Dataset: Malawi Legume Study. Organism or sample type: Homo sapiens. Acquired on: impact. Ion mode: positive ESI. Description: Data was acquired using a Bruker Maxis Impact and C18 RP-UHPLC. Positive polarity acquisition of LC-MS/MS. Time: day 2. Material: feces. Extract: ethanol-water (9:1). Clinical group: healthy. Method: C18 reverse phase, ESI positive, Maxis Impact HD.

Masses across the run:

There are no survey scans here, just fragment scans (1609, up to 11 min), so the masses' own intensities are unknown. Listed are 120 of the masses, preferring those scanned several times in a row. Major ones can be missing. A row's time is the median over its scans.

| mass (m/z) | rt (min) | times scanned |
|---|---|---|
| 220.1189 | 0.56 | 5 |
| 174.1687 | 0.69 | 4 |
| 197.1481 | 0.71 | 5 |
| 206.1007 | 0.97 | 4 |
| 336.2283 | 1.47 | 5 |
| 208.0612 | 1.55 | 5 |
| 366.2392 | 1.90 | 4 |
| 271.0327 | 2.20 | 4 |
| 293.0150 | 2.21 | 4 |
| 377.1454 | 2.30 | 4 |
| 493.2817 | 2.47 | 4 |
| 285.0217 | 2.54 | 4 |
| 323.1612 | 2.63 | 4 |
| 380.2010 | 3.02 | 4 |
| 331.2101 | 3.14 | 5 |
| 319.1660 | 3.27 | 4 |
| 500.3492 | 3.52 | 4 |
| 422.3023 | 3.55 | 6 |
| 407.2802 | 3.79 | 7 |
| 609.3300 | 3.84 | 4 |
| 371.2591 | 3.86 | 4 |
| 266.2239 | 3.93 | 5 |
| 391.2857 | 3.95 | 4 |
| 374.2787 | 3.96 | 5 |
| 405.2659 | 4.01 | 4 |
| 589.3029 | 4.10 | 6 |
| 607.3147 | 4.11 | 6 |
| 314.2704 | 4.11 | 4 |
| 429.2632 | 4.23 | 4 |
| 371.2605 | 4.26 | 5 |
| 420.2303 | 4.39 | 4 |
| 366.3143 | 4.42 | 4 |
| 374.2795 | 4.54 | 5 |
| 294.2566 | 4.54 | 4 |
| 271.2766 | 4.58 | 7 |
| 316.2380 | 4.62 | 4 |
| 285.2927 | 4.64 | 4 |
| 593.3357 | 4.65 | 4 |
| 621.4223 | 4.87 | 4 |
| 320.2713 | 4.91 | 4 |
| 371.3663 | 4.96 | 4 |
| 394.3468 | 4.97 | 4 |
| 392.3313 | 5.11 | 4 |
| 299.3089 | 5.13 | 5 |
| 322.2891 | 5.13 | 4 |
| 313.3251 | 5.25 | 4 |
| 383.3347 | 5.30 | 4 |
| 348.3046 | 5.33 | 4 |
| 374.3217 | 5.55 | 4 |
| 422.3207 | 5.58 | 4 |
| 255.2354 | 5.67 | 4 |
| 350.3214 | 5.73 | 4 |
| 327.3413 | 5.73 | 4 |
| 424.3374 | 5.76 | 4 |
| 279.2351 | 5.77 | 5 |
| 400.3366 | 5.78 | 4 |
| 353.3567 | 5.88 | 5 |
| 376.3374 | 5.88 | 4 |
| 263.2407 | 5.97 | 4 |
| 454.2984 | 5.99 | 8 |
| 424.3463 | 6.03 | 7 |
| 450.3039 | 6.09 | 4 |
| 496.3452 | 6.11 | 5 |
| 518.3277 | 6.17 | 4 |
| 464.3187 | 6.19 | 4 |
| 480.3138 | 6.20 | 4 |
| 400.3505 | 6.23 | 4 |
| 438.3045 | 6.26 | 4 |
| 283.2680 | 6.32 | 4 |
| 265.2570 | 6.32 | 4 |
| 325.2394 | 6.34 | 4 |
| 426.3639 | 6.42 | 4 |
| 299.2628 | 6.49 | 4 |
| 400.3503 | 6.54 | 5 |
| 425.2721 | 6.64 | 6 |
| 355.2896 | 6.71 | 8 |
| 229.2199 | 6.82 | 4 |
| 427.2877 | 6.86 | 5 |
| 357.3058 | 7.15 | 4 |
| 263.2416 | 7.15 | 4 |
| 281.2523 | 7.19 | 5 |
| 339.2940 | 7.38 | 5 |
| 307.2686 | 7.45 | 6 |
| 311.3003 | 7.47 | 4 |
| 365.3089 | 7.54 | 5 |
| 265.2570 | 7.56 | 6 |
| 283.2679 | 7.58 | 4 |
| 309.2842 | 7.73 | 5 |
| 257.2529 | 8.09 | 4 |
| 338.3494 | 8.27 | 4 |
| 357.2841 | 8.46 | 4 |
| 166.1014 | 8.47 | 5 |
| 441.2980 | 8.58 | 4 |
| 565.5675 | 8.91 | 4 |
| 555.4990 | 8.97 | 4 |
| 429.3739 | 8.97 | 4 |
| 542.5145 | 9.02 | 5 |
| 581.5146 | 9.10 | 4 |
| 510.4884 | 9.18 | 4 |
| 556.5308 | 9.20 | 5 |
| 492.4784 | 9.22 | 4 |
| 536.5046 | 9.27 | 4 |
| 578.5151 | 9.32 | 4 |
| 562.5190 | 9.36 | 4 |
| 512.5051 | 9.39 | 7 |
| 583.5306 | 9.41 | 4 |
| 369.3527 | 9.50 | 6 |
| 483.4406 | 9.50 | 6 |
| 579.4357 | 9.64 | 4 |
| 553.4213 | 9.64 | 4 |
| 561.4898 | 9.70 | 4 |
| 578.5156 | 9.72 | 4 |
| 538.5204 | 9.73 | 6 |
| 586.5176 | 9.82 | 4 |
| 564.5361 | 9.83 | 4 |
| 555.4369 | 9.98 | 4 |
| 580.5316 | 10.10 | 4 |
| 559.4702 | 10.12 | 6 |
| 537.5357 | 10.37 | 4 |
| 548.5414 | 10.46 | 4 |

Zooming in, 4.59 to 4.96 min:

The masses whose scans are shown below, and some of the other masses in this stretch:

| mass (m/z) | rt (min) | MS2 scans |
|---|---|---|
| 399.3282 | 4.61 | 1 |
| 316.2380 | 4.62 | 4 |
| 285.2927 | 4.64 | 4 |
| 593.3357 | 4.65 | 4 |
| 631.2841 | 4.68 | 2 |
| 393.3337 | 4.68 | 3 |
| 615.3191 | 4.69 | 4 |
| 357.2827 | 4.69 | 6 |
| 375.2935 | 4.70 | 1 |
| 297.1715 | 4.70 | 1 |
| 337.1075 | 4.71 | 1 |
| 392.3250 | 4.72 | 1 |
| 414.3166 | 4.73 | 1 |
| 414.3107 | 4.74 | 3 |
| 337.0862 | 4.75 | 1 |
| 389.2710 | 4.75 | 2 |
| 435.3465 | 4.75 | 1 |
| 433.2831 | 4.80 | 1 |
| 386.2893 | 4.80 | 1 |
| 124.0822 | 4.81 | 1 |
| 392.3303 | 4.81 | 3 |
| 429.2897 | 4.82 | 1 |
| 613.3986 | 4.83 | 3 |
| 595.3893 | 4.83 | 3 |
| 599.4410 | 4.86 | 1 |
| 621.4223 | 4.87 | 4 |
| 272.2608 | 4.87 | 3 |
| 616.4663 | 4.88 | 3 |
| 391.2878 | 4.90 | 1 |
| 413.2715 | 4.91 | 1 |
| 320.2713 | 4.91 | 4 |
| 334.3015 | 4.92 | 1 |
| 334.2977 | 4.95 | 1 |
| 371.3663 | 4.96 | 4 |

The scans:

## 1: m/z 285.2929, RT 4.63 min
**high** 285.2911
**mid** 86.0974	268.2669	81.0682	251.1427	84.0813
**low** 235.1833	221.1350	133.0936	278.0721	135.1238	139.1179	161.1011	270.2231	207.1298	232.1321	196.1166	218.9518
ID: Composition C17H37N2O+; not identified further. This scan alone may not settle the call.

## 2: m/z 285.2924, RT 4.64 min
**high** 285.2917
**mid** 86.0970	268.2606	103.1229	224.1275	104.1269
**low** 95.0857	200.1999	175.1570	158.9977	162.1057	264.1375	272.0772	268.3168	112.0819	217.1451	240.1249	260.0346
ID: Ion formula probably C17H37N2O+.

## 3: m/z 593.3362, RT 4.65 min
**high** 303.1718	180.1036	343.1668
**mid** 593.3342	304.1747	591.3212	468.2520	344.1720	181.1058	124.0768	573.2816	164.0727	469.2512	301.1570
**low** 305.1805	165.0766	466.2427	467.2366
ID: C33H45N4O6+; most likely C33H44N4O6 as [M+H]+. No structure assigned. Estimated probability 0.98. Likely class: Tetrapyrroles and derivatives.
Ranked candidates for C33H44N4O6 [M+H]+:
  Urobilinogen, CCC1=C(C)C(Cc2[nH]c(Cc3[nH]c(CC4NC(=O)C(C)=C4CC)c(C)c3CCC(=O)O)c(CCC(=O)O)c2C)NC1=O (47%)
  CCC1=C(C)C(Cc2[nH]c(Cc3[nH]c(CC4NC(=O)C(CC)=C4C)c(C)c3CCC(=O)O)c(CCC(=O)O)c2C)NC1=O (14%)
  not listed (39%)
Peak formulas, by exact mass:
  593.3342 C33H45N4O6+ (precursor)
  469.2512 C30H33N2O3+
  180.1036 C10H14NO2+
  124.0768 C7H10NO+

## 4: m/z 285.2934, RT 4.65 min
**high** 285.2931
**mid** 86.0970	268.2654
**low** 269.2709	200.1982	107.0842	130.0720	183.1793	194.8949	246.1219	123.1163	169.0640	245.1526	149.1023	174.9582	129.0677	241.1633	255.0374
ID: Composition C17H37N2O+; not identified further. This scan alone may not settle the call.

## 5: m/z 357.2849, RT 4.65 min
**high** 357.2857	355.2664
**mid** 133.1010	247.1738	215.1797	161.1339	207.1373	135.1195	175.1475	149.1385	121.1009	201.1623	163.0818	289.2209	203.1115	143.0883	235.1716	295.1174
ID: Neutral losses: C5H8 to 289.2209. Low-mass fragments fit 149.1385 C5H17N4O+. No confident formula. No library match.

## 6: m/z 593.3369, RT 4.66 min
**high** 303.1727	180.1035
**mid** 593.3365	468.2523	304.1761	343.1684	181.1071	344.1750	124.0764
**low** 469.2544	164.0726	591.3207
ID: C33H45N4O6+; most likely C33H44N4O6 as [M+H]+. No structure assigned. Estimated probability 0.99. Likely class: Tetrapyrroles and derivatives.
Ranked candidates for C33H44N4O6 [M+H]+:
  Urobilinogen, CCC1=C(C)C(Cc2[nH]c(Cc3[nH]c(CC4NC(=O)C(C)=C4CC)c(C)c3CCC(=O)O)c(CCC(=O)O)c2C)NC1=O (47%)
  CCC1=C(C)C(Cc2[nH]c(Cc3[nH]c(CC4NC(=O)C(CC)=C4C)c(C)c3CCC(=O)O)c(CCC(=O)O)c2C)NC1=O (14%)
  not listed (39%)
Peak formulas, by exact mass:
  593.3365 C33H45N4O6+ (precursor)
  344.1750 C22H22N3O+
  180.1035 C10H14NO2+
  124.0764 C7H10NO+

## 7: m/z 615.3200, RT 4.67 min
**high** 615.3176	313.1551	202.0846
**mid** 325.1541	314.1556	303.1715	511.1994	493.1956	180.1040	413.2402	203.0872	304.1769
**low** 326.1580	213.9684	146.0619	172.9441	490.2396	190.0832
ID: Appears at about the same time as scan 3, and the two masses fit one molecule, C33H44N4O6, as [M+H]+ there and [M+Na]+ here. Tentatively Urobilinogen, CCC1=C(C)C(Cc2[nH]c(Cc3[nH]c(CC4NC(=O)C(C)=C4CC)c(C)c3CCC(=O)O)c(CCC(=O)O)c2C)NC1=O (C33H44N4O6, [M+Na]+). Estimated probability 0.65. Likely class: Tetrapyrroles and derivatives.
Ranked candidates for C33H44N4O6 [M+Na]+:
  Urobilinogen, CCC1=C(C)C(Cc2[nH]c(Cc3[nH]c(CC4NC(=O)C(C)=C4CC)c(C)c3CCC(=O)O)c(CCC(=O)O)c2C)NC1=O (65%)
  CCC1=C(C)C(Cc2[nH]c(Cc3[nH]c(CC4NC(=O)C(CC)=C4C)c(C)c3CCC(=O)O)c(CCC(=O)O)c2C)NC1=O (9%)
  not listed (26%)

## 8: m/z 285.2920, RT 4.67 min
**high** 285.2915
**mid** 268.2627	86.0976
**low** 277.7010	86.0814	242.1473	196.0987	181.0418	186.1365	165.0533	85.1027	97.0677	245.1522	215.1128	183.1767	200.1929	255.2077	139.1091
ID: Ion formula probably C17H37N2O+.

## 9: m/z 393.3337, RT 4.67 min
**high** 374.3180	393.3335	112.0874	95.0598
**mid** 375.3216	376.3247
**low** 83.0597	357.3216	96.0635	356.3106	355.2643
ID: Ion formula probably C23H42N3O2+. What was isolated is the M+1 isotope of that ion. Estimated probability 0.62.

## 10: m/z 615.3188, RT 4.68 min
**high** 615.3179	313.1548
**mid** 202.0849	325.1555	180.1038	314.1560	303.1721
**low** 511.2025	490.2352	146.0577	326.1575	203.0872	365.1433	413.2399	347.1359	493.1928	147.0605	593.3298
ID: Comes out with scan 3, and the two masses fit one molecule, C33H44N4O6, as [M+H]+ there and [M+Na]+ here. Tentatively Urobilinogen, CCC1=C(C)C(Cc2[nH]c(Cc3[nH]c(CC4NC(=O)C(C)=C4CC)c(C)c3CCC(=O)O)c(CCC(=O)O)c2C)NC1=O (C33H44N4O6, [M+Na]+). Estimated probability 0.53. Likely class: Tetrapyrroles and derivatives.
Ranked candidates for C33H44N4O6 [M+Na]+:
  Urobilinogen, CCC1=C(C)C(Cc2[nH]c(Cc3[nH]c(CC4NC(=O)C(C)=C4CC)c(C)c3CCC(=O)O)c(CCC(=O)O)c2C)NC1=O (53%)
  CCC1=C(C)C(Cc2[nH]c(Cc3[nH]c(CC4NC(=O)C(CC)=C4C)c(C)c3CCC(=O)O)c(CCC(=O)O)c2C)NC1=O (16%)
  not listed (31%)
Peak formulas, by exact mass:
  615.3179 C33H44N4NaO6+ (precursor)
  146.0577 C7H9NNaO+

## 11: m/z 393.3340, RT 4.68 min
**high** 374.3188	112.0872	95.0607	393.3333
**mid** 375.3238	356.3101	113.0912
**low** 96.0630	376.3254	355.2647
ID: Ion formula probably C23H42N3O2+. What was isolated is the M+1 isotope of that ion. Estimated probability 0.57.

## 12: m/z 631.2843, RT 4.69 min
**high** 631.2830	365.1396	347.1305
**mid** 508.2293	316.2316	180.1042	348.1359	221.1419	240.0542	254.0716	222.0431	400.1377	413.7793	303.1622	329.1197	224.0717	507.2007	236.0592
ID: Ion formula probably C33H44KN4O6+. Another ion of the same compound would help confirm this. Estimated probability 0.64.
Peak formulas, by exact mass:
  631.2830 C33H44KN4O6+ (precursor)
  508.2293 C31H35KNO3+ (loss of C2H9N3O3)
  303.1622 C19H19N4+
  236.0592 C12H11KN3+
  224.0717 C14H10NO2+
  222.0431 C11H9KN3+

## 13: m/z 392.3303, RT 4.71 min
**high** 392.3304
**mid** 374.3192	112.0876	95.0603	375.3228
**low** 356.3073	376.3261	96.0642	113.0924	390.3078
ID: C23H42N3O2+; most likely C23H41N3O2 as [M+H]+. No structure assigned. Estimated probability 0.97.
Peak formulas, by exact mass:
  392.3304 C23H42N3O2+ (precursor)
  374.3192 C23H40N3O+ (loss of H2O)
  356.3073 C23H38N3+ (loss of 2 H2O)
  112.0876 C5H10N3+
  95.0603 C5H7N2+

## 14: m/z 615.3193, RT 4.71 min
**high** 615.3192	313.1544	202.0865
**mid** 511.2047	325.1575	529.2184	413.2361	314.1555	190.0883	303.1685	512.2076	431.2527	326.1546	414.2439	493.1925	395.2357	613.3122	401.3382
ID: Appears at about the same time as scan 3, and together they fit one molecule, C33H44N4O6, as [M+H]+ there and [M+Na]+ here. Tentatively Urobilinogen, CCC1=C(C)C(Cc2[nH]c(Cc3[nH]c(CC4NC(=O)C(C)=C4CC)c(C)c3CCC(=O)O)c(CCC(=O)O)c2C)NC1=O (C33H44N4O6, [M+Na]+). Estimated probability 0.61. Likely class: Tetrapyrroles and derivatives.
Ranked candidates for C33H44N4O6 [M+Na]+:
  Urobilinogen, CCC1=C(C)C(Cc2[nH]c(Cc3[nH]c(CC4NC(=O)C(C)=C4CC)c(C)c3CCC(=O)O)c(CCC(=O)O)c2C)NC1=O (61%)
  CCC1=C(C)C(Cc2[nH]c(Cc3[nH]c(CC4NC(=O)C(CC)=C4C)c(C)c3CCC(=O)O)c(CCC(=O)O)c2C)NC1=O (7%)
  not listed (32%)
Peak formulas, by exact mass:
  511.2047 C30H32NaO6+ (loss of C3H12N4)
  202.0865 C12H12NO2+

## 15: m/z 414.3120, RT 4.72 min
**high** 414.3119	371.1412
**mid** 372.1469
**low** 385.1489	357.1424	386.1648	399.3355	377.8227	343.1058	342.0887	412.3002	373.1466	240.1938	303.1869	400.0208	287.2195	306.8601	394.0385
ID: Elutes with scan 13, and together they fit one molecule, C23H41N3O2, as [M+H]+ there and [M+Na]+ here. That would make the ion C23H41N3NaO2+.

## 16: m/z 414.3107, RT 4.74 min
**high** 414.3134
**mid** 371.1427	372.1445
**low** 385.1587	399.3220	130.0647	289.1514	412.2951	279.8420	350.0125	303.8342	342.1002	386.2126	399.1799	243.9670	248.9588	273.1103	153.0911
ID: Appears at about the same time as scan 13, and the two masses fit one molecule, C23H41N3O2, as [M+H]+ there and [M+Na]+ here. The ion is then C23H41N3NaO2+.

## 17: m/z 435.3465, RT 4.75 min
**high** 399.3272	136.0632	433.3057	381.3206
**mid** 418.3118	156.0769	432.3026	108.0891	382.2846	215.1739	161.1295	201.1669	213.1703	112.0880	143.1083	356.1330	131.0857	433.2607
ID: Ion formula probably C27H47O4+.

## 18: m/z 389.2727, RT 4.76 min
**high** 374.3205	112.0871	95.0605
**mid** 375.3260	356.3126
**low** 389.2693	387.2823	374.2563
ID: Ion formula probably C24H37O4+. This scan alone may not settle the call. Some main peaks are unassigned, so the spectrum may be mixed.

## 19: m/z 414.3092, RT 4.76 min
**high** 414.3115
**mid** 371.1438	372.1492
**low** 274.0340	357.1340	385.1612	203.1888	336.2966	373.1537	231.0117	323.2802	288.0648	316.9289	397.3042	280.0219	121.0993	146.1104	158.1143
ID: Comes out with scan 13, and the two masses fit one molecule, C23H41N3O2, as [M+H]+ there and [M+Na]+ here. The ion is then C23H41N3NaO2+.

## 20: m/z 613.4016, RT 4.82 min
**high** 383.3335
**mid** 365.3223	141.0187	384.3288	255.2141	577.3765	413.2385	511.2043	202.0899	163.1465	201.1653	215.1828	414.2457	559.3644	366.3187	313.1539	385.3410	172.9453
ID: Composition C33H57O10+; not identified further. Estimated probability 0.90. Likely class: Steroids and steroid derivatives. This scan alone may not settle the call.
Peak formulas, by exact mass:
  577.3765 C33H53O8+ (loss of 2 H2O)
  559.3644 C33H51O7+ (loss of 3 H2O)
  413.2385 C18H37O10+
  383.3335 C27H43O+
  201.1653 C15H21+
  141.0187 C6H5O4+

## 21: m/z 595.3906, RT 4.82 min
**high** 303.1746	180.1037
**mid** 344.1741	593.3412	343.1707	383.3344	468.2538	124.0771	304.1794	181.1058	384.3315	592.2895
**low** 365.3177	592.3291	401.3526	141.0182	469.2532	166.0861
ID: Composition C33H55O9+; not identified further. This scan alone may not settle the call. Some main peaks are unassigned, so the spectrum may be mixed.

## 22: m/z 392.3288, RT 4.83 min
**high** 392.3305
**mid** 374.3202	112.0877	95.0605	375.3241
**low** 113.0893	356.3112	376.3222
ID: C23H42N3O2+; most likely C23H41N3O2 as [M+H]+. No structure assigned. Estimated probability 0.97. Likely class: Fatty Acyls.
Peak formulas, by exact mass:
  392.3305 C23H42N3O2+ (precursor)
  374.3202 C23H40N3O+ (loss of H2O)
  112.0877 C5H10N3+
  95.0605 C5H7N2+

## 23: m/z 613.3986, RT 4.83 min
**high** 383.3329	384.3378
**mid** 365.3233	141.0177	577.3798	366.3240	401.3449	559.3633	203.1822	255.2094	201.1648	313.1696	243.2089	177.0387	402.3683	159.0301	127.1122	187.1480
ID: [M+H]+ of C33H56O10; a weak lead is cholestane-3,7,12,25-tetrol-3-glucuronide, CC(CCCC(C)(C)O)C1CCC2C3C(O)CC4CC(OC5OC(C(=O)O)C(O)C(O)C5O)CCC4(C)C3CC(O)C12C or something close to it. Estimated probability 0.51. Likely class: Steroids and steroid derivatives.
Ranked candidates for C33H56O10 [M+H]+:
  cholestane-3,7,12,25-tetrol-3-glucuronide, CC(CCCC(C)(C)O)C1CCC2C3C(O)CC4CC(OC5OC(C(=O)O)C(O)C(O)C5O)CCC4(C)C3CC(O)C12C (20%)
  not listed (80%)
Peak formulas, by exact mass:
  559.3633 C33H51O7+ (loss of 3 H2O)
  401.3449 C27H45O2+
  383.3329 C27H43O+
  255.2094 C19H27+
  243.2089 C18H27+
  201.1648 C15H21+
  187.1480 C14H19+
  177.0387 C6H9O6+
  159.0301 C6H7O5+
  141.0177 C6H5O4+
  127.1122 C8H15O+

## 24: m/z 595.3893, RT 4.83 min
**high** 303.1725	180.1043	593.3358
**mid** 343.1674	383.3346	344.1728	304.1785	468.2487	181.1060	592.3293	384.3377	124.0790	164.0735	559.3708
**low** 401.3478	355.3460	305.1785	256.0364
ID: Composition C33H55O9+; not identified further. This scan alone may not settle the call. Some main peaks are unassigned, so the spectrum may be mixed.

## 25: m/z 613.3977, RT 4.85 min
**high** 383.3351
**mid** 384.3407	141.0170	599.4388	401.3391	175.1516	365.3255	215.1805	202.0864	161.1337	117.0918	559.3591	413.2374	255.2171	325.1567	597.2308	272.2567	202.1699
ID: Ion formula probably C33H57O10+.

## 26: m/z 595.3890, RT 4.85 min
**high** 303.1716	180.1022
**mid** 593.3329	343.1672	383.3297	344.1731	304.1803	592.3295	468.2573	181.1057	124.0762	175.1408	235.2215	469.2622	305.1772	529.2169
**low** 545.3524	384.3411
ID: Composition C33H55O9+; not identified further. This scan alone may not settle the call. Some main peaks are unassigned, so the spectrum may be mixed.

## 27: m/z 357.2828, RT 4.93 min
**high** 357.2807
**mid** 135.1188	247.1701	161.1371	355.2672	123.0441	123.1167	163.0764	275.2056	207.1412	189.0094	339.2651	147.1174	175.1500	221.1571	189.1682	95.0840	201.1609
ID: Composition C24H37O2+; not identified further. This scan alone may not settle the call.

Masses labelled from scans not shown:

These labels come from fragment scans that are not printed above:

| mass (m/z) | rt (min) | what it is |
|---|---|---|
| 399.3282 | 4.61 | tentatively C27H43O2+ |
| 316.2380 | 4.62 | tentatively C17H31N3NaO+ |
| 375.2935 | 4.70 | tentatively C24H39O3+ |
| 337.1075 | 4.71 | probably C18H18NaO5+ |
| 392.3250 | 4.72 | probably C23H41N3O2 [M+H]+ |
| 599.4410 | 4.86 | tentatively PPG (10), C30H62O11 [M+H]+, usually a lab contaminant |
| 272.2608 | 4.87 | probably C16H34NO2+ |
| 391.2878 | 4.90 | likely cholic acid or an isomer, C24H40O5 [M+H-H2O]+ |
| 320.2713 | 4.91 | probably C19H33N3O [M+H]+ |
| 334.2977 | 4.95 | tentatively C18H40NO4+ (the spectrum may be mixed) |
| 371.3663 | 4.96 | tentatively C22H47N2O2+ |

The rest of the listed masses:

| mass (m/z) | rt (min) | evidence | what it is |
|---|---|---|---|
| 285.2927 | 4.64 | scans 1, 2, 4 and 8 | probably C17H37N2O+ |
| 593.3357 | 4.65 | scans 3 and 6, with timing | probably [M+H]+ of the molecule that gives 615.3191 (tentatively Urobilinogen) |
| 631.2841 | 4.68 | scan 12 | tentatively C33H44KN4O6+ |
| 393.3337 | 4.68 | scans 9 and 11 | perhaps an isotope peak of C23H42N3O2+ |
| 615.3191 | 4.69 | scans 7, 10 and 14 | tentatively Urobilinogen, C33H44N4O6 [M+Na]+ |
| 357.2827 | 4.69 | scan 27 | probably C24H37O2+ |
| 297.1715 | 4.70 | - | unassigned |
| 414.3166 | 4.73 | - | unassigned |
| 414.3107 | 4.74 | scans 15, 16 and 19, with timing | probably [M+Na]+ of the molecule that gives 392.3303 (C23H41N3O2) |
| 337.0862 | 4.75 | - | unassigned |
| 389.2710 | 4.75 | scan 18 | tentatively C24H37O4+ (the spectrum may be mixed) |
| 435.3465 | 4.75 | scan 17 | tentatively C27H47O4+ |
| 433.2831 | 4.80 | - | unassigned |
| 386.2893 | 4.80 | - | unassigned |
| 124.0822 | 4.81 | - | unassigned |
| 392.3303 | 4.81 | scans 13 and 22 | probably C23H41N3O2 [M+H]+ |
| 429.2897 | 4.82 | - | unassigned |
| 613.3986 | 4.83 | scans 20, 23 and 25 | tentatively cholestane-3,7,12,25-tetrol-3-glucuronide or an isomer, C33H56O10 [M+H]+ |
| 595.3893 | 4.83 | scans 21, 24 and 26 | probably C33H55O9+ (the spectrum may be mixed) |
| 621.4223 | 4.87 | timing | probably [M+Na]+ of the molecule that gives 599.4410 (tentatively PPG (10)), usually a lab contaminant |
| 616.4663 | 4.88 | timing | probably [M+NH4]+ of the molecule that gives 599.4410 (tentatively PPG (10)), usually a lab contaminant |
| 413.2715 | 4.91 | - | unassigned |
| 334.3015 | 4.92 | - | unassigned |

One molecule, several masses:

- At 4.69 min, 2 masses probably come from one molecule, tentatively Urobilinogen (C33H44N4O6): 615.3191 [M+Na]+ and 593.3357 [M+H]+.
- At 4.81 min, 2 masses probably come from one molecule, C23H41N3O2: 392.3303 [M+H]+ and 414.3107 [M+Na]+.
- At 4.86 min, 3 masses probably come from one molecule, tentatively PPG (10) (C30H62O11), usually a lab contaminant: 599.4410 [M+H]+, 621.4223 [M+Na]+ and 616.4663 [M+NH4]+.